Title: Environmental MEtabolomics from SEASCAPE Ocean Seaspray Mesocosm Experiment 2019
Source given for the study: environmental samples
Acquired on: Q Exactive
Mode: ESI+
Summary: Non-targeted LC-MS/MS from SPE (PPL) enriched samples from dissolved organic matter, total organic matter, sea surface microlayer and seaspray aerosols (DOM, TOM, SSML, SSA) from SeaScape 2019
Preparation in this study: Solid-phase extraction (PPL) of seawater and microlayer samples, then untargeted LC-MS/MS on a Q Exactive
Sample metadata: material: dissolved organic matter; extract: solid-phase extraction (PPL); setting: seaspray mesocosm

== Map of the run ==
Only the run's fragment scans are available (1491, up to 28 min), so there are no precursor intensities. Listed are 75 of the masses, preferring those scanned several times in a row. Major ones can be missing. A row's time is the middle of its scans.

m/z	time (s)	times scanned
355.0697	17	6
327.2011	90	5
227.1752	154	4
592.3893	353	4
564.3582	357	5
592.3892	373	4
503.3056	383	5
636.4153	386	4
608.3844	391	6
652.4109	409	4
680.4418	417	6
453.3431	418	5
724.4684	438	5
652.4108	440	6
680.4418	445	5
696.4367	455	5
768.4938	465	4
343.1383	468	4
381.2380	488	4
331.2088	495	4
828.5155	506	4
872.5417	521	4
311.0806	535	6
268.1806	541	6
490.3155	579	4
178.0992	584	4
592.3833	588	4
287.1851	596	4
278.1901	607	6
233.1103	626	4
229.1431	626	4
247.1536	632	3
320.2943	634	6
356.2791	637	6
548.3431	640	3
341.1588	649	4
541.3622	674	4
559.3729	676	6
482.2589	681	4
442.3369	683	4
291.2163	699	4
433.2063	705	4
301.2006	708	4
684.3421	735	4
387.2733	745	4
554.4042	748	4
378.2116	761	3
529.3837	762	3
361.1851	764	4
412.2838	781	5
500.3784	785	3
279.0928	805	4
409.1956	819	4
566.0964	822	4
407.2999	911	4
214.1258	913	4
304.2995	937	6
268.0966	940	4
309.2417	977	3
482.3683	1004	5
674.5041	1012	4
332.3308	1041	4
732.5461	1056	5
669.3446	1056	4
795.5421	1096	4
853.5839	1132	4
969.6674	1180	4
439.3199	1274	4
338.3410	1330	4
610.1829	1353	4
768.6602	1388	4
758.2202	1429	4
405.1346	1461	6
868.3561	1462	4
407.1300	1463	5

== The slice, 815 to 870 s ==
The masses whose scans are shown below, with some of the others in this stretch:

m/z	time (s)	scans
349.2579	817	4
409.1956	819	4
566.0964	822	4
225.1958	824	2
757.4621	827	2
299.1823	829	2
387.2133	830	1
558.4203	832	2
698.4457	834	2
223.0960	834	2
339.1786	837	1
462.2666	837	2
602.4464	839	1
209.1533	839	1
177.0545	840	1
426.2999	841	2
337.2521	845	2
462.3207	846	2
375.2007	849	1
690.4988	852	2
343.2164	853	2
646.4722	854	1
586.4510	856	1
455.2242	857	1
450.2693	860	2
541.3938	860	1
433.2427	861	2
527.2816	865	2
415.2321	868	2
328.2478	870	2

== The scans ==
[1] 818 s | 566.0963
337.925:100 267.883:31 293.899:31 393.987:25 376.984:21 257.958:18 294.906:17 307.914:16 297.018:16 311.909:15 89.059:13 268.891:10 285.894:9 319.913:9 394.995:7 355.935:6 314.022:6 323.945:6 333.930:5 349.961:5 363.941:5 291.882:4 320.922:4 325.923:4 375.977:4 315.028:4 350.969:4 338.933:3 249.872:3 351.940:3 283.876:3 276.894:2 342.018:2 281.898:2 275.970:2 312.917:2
Likely inorganic or metal-containing ion. Estimated probability 0.80.

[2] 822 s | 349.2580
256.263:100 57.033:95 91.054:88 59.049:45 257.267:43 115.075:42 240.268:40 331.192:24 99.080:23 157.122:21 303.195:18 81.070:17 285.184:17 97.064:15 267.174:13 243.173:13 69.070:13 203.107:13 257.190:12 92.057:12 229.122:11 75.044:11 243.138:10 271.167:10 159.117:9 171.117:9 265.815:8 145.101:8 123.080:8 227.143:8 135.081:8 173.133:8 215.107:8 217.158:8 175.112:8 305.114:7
Composition C18H37O6+; not identified further. Estimated probability 0.99.
Assigned peaks:
- 57.033 = C3H5O+
- 59.049 = C3H7O+
- 69.070 = C5H9+
- 75.044 = C3H7O2+
- 81.070 = C6H9+
- 91.054 = C7H7+
- 97.064 = C6H9O+
- 99.080 = C6H11O+
- 115.075 = C6H11O2+
- 123.080 = C8H11O+
- 135.081 = C9H11O+
- 145.101 = C11H13+
- 157.122 = C9H17O2+
- 159.117 = C12H15+
- 171.117 = C13H15+
- 173.133 = C13H17+
- 217.158 = C15H21O+
Chance of each structure for C18H36O6 [M+H]+:
- C=CCOCC(C)OCC(C)OCC(C)OCC(C)OCC(C)O, p=0.06
- C=CCOC(C)COC(C)COC(C)COC(C)COC(C)CO, p=0.06
- none of these, p=0.88

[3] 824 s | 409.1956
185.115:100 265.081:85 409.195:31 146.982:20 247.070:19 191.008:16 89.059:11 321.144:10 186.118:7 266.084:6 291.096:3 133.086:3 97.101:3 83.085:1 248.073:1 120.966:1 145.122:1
[M+Na]+ of C16H35O8P; best candidate, uncertain: bis[2-(2-butoxyethoxy)ethyl] hydrogen phosphate, CCCCOCCOCCOP(=O)(O)OCCOCCOCCCC. Estimated probability 0.69. Likely class: Organic phosphoric acids and derivatives.
Assigned peaks:
- 89.059 = C4H9O2+
- 146.982 = C2H5NaO4P+
- 185.115 = C8H18NaO3+
- 191.008 = C4H9NaO5P+
- 247.070 = C8H17NaO5P+
- 265.081 = C8H19NaO6P+
- 321.144 = C12H27NaO6P+ (C4H8O2 lost)
- 409.195 = C16H35NaO8P+ (precursor)
Chance of each structure for C16H35O8P [M+Na]+:
- bis[2-(2-butoxyethoxy)ethyl] hydrogen phosphate, CCCCOCCOCCOP(=O)(O)OCCOCCOCCCC, p=0.69
- none of these, p=0.31

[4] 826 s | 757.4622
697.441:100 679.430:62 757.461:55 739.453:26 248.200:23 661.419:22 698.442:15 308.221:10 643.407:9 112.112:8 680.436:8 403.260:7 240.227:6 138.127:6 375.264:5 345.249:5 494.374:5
Tentative composition C42H65N2O10+. This scan alone may not settle the call. Estimated probability 0.86.
Assigned peaks:
- 112.112 = C7H14N+
- 138.127 = C9H16N+
- 248.200 = C16H26NO+
- 308.221 = C18H30NO3+
- 375.264 = C22H35N2O3+
- 661.419 = C40H57N2O6+
- 679.430 = C40H59N2O7+ (C2H6O3 lost)
- 697.441 = C40H61N2O8+ (C2H4O2 lost)
- 739.453 = C42H63N2O9+ (H2O lost)
- 757.461 = C42H65N2O10+ (precursor)

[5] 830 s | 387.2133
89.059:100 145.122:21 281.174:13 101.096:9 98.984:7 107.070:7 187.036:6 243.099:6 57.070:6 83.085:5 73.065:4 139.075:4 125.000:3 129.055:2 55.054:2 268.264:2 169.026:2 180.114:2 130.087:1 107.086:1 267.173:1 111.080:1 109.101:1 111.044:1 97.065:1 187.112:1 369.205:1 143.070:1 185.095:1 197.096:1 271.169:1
[M+H]+ of C16H35O8P; best candidate, uncertain: bis[2-(2-butoxyethoxy)ethyl] hydrogen phosphate, CCCCOCCOCCOP(=O)(O)OCCOCCOCCCC. Estimated probability 0.67. Likely class: Organic phosphoric acids and derivatives.
Assigned peaks:
- 57.070 = C4H9+
- 73.065 = C4H9O+
- 83.085 = C6H11+
- 89.059 = C4H9O2+
- 98.984 = H4O4P+
- 101.096 = C6H13O+
- 107.070 = C4H11O3+
- 139.075 = C8H11O2+
- 145.122 = C8H17O2+
- 187.036 = C4H12O6P+
- 243.099 = C8H20O6P+
- 281.174 = C16H25O4+
Chance of each structure for C16H35O8P [M+H]+:
- bis[2-(2-butoxyethoxy)ethyl] hydrogen phosphate, CCCCOCCOCCOP(=O)(O)OCCOCCOCCCC, p=0.67
- none of these, p=0.33

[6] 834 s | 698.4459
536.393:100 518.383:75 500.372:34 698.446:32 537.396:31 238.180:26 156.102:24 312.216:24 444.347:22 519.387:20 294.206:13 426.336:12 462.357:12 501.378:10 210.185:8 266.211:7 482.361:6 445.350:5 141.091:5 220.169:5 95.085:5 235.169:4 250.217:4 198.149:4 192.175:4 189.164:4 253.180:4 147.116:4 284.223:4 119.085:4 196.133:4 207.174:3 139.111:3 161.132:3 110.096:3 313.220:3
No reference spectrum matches. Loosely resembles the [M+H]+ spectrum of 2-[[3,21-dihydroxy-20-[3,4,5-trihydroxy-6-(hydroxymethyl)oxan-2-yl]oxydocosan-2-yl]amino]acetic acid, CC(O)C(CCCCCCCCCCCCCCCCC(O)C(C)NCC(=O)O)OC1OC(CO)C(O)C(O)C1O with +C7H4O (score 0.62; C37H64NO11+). Formula: undetermined. Losses from the precursor: C6H10O5 to 536.393, C6H12O6 to 518.383. Small ions: 156.102 C8H14NO2+.

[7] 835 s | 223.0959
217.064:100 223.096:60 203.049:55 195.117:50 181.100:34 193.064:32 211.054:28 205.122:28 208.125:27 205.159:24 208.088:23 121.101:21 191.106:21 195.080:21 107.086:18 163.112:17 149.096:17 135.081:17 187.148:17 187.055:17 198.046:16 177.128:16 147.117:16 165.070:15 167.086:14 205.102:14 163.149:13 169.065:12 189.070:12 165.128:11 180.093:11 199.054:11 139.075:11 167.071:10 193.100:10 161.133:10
Composition C12H15O4+; not identified further. This scan alone may not settle the call.

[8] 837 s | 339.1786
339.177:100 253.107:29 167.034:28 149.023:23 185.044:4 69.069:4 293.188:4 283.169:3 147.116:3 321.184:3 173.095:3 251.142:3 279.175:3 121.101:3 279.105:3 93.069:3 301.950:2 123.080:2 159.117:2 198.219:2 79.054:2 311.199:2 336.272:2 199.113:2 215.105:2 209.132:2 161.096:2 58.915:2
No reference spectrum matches. Formula candidates: C12H28N4O5P+ 0.18. Small ions: 147.116 C11H15+, 121.101 C9H13+, 93.069 C7H9+, 79.054 C6H7+, 69.069 C5H9+.

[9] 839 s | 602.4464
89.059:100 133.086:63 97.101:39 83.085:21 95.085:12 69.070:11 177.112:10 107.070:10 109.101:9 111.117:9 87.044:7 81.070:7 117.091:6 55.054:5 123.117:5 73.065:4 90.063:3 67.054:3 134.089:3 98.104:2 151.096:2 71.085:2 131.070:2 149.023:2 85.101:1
Likely formula C29H60O11 ([M+NH4]+, ion C29H64NO11+). Estimated probability 0.97.
Assigned peaks:
- 55.054 = C4H7+
- 69.070 = C5H9+
- 81.070 = C6H9+
- 83.085 = C6H11+
- 87.044 = C4H7O2+
- 89.059 = C4H9O2+
- 95.085 = C7H11+
- 97.101 = C7H13+
- 107.070 = C4H11O3+
- 109.101 = C8H13+
- 111.117 = C8H15+
- 117.091 = C6H13O2+
- 123.117 = C9H15+
- 133.086 = C6H13O3+
- 177.112 = C8H17O4+
Chance of each structure for C29H60O11 [M+NH4]+:
- CCCCCCCCCCCCC(OO)OCCOCCOCCOCCOCCOCCOCCOCCO, p=0.17
- OCCCCCCCCCCCOCCOCCOCCOCCOCCOCCOCCOCCOCCO (in silico), p=0.12
- CCCCCCCCCC(O)COCCOCCOCCOCCOCCOCCOCCOCCOCCO, p=0.07
- none of these, p=0.64

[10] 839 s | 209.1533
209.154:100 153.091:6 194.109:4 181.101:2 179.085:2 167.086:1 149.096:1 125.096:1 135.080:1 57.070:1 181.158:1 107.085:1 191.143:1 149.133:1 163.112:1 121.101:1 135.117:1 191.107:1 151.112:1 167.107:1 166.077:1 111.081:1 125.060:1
Likely formula C13H20O2 ([M+H]+, ion C13H21O2+). Estimated probability 0.81.
Assigned peaks:
- 57.070 = C4H9+
- 107.085 = C8H11+
- 111.081 = C7H11O+ (C6H10O lost)
- 121.101 = C9H13+ (C4H8O2 lost)
- 125.060 = C7H9O2+ (C6H12 lost)
- 125.096 = C8H13O+ (C5H8O lost)
- 135.080 = C9H11O+ (C4H10O lost)
- 135.117 = C10H15+ (C3H6O2 lost)
- 149.096 = C10H13O+ (C3H8O lost)
- 149.133 = C11H17+ (C2H4O2 lost)
- 151.112 = C10H15O+ (C3H6O lost)
- 153.091 = C9H13O2+ (C4H8 lost)
- 163.112 = C11H15O+ (C2H6O lost)
- 167.107 = C10H15O2+ (C3H6 lost)
- 181.158 = C12H21O+ (CO lost)
- 191.143 = C13H19O+ (H2O lost)
- 209.154 = C13H21O2+ (precursor)

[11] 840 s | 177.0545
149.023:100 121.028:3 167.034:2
[M+H-H2O]+ of C10H10O4; best candidate, uncertain: Monoethyl phthalate, CCOC(=O)c1ccccc1C(=O)O. Estimated probability 0.63.
Assigned peaks:
- 149.023 = C8H5O3+ (C2H4 lost)
Chance of each structure for C10H10O4 [M+H-H2O]+:
- Monoethyl phthalate, CCOC(=O)c1ccccc1C(=O)O, p=0.63
- none of these, p=0.37

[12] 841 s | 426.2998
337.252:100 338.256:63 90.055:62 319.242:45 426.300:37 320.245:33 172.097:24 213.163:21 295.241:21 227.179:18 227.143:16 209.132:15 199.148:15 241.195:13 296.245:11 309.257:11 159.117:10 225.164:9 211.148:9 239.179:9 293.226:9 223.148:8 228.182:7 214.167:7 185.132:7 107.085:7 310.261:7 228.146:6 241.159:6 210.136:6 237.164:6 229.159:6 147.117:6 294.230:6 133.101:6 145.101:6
Likely formula C27H43NO5 ([M+H-2H2O]+, ion C27H40NO3+). Estimated probability 0.90. Likely class: Steroids and steroid derivatives.
Assigned peaks:
- 90.055 = C3H8NO2+
- 107.085 = C8H11+
- 133.101 = C10H13+
- 145.101 = C11H13+
- 147.117 = C11H15+
- 159.117 = C12H15+
- 172.097 = C8H14NO3+
- 185.132 = C14H17+
- 199.148 = C15H19+
- 209.132 = C16H17+
- 211.148 = C16H19+
- 213.163 = C16H21+
- 223.148 = C17H19+
- 225.164 = C17H21+
- 227.143 = C16H19O+
- 227.179 = C17H23+
- 229.159 = C16H21O+
- 237.164 = C18H21+
- 239.179 = C18H23+
- 241.195 = C18H25+
- 293.226 = C22H29+
- 295.241 = C22H31+
- 309.257 = C23H33+
- 319.242 = C24H31+
- 337.252 = C24H33O+ (C3H7NO2 lost)
- 426.300 = C27H40NO3+ (precursor)

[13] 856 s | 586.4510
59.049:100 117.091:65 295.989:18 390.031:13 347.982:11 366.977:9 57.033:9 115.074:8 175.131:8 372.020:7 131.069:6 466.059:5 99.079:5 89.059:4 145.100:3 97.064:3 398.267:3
Likely formula C29H60O10 ([M+NH4]+, ion C29H64NO10+). Estimated probability 0.86. Likely class: Organooxygen compounds.
Assigned peaks:
- 57.033 = C3H5O+
- 59.049 = C3H7O+
- 89.059 = C4H9O2+
- 99.079 = C6H11O+
- 115.074 = C6H11O2+
- 117.091 = C6H13O2+
- 131.069 = C6H11O3+
Chance of each structure for C29H60O10 [M+NH4]+:
- CCOC(C)COC(C)COC(C)COC(C)COC(C)COC(C)COC(C)COC(C)COC(C)CO, p=0.33
- CCOCC(C)OCC(C)OCC(C)OCC(C)OCC(C)OCC(C)OCC(C)OCC(C)OCC(C)O, p=0.17
- none of these, p=0.50

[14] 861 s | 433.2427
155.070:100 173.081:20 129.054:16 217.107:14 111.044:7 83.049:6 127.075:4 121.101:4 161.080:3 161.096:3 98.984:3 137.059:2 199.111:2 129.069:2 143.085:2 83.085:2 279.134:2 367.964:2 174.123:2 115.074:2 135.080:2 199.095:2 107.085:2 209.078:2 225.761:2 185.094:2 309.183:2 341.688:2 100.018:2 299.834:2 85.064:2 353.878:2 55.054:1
Tentative composition C21H37O9+. Estimated probability 0.84.
Assigned peaks:
- 83.049 = C5H7O+
- 111.044 = C6H7O2+
- 127.075 = C7H11O2+
- 129.054 = C6H9O3+
- 155.070 = C8H11O3+
- 173.081 = C8H13O4+
- 217.107 = C10H17O5+

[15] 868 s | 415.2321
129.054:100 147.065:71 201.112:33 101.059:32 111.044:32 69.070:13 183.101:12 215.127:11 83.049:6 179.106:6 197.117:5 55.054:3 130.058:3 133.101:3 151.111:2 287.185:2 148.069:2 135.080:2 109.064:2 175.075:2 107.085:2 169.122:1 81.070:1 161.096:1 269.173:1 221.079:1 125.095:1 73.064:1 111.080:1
Likely formula C21H34O8 ([M+H]+, ion C21H35O8+). Estimated probability 0.85.
Assigned peaks:
- 69.070 = C5H9+
- 83.049 = C5H7O+
- 101.059 = C5H9O2+
- 111.044 = C6H7O2+
- 129.054 = C6H9O3+
- 147.065 = C6H11O4+
- 179.106 = C11H15O2+
- 183.101 = C10H15O3+
- 197.117 = C11H17O3+
- 201.112 = C10H17O4+
- 215.127 = C11H19O4+

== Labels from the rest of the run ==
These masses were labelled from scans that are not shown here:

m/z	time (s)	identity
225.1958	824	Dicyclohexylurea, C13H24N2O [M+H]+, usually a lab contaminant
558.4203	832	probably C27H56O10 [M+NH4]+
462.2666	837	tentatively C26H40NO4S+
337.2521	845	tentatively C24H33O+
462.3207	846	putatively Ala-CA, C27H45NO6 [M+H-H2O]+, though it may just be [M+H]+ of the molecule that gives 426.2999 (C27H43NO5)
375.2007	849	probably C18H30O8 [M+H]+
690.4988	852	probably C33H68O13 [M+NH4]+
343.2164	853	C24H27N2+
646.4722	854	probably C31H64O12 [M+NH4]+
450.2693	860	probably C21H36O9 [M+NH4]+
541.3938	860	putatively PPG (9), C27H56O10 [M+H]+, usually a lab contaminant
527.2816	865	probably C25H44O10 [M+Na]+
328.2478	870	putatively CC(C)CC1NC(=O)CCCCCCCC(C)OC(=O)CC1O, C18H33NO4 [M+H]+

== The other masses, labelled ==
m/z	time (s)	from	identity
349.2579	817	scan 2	C18H37O6+
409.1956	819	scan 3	tentatively bis[2-(2-butoxyethoxy)ethyl] hydrogen phosphate, C16H35O8P [M+Na]+, usually a lab contaminant
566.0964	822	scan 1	probably an inorganic or metal-containing ion
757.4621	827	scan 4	tentatively C42H65N2O10+
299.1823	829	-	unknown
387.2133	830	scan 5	tentatively bis[2-(2-butoxyethoxy)ethyl] hydrogen phosphate, C16H35O8P [M+H]+, usually a lab contaminant
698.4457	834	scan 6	unknown
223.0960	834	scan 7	probably C12H15O4+
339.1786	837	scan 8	unknown
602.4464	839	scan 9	probably C29H60O11 [M+NH4]+
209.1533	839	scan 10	probably C13H20O2 [M+H]+
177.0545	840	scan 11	tentatively Monoethyl phthalate, C10H10O4 [M+H-H2O]+, usually a lab contaminant
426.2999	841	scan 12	probably C27H43NO5 [M+H-2H2O]+
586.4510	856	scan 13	probably C29H60O10 [M+NH4]+
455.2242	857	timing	probably [M+Na]+ of the molecule that gives 450.2693 (C21H36O9)
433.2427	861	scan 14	tentatively C21H37O9+
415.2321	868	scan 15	probably C21H34O8 [M+H]+

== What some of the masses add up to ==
- At 860 s, 2 masses probably come from one molecule, C21H36O9: 450.2693 [M+NH4]+ and 455.2242 [M+Na]+.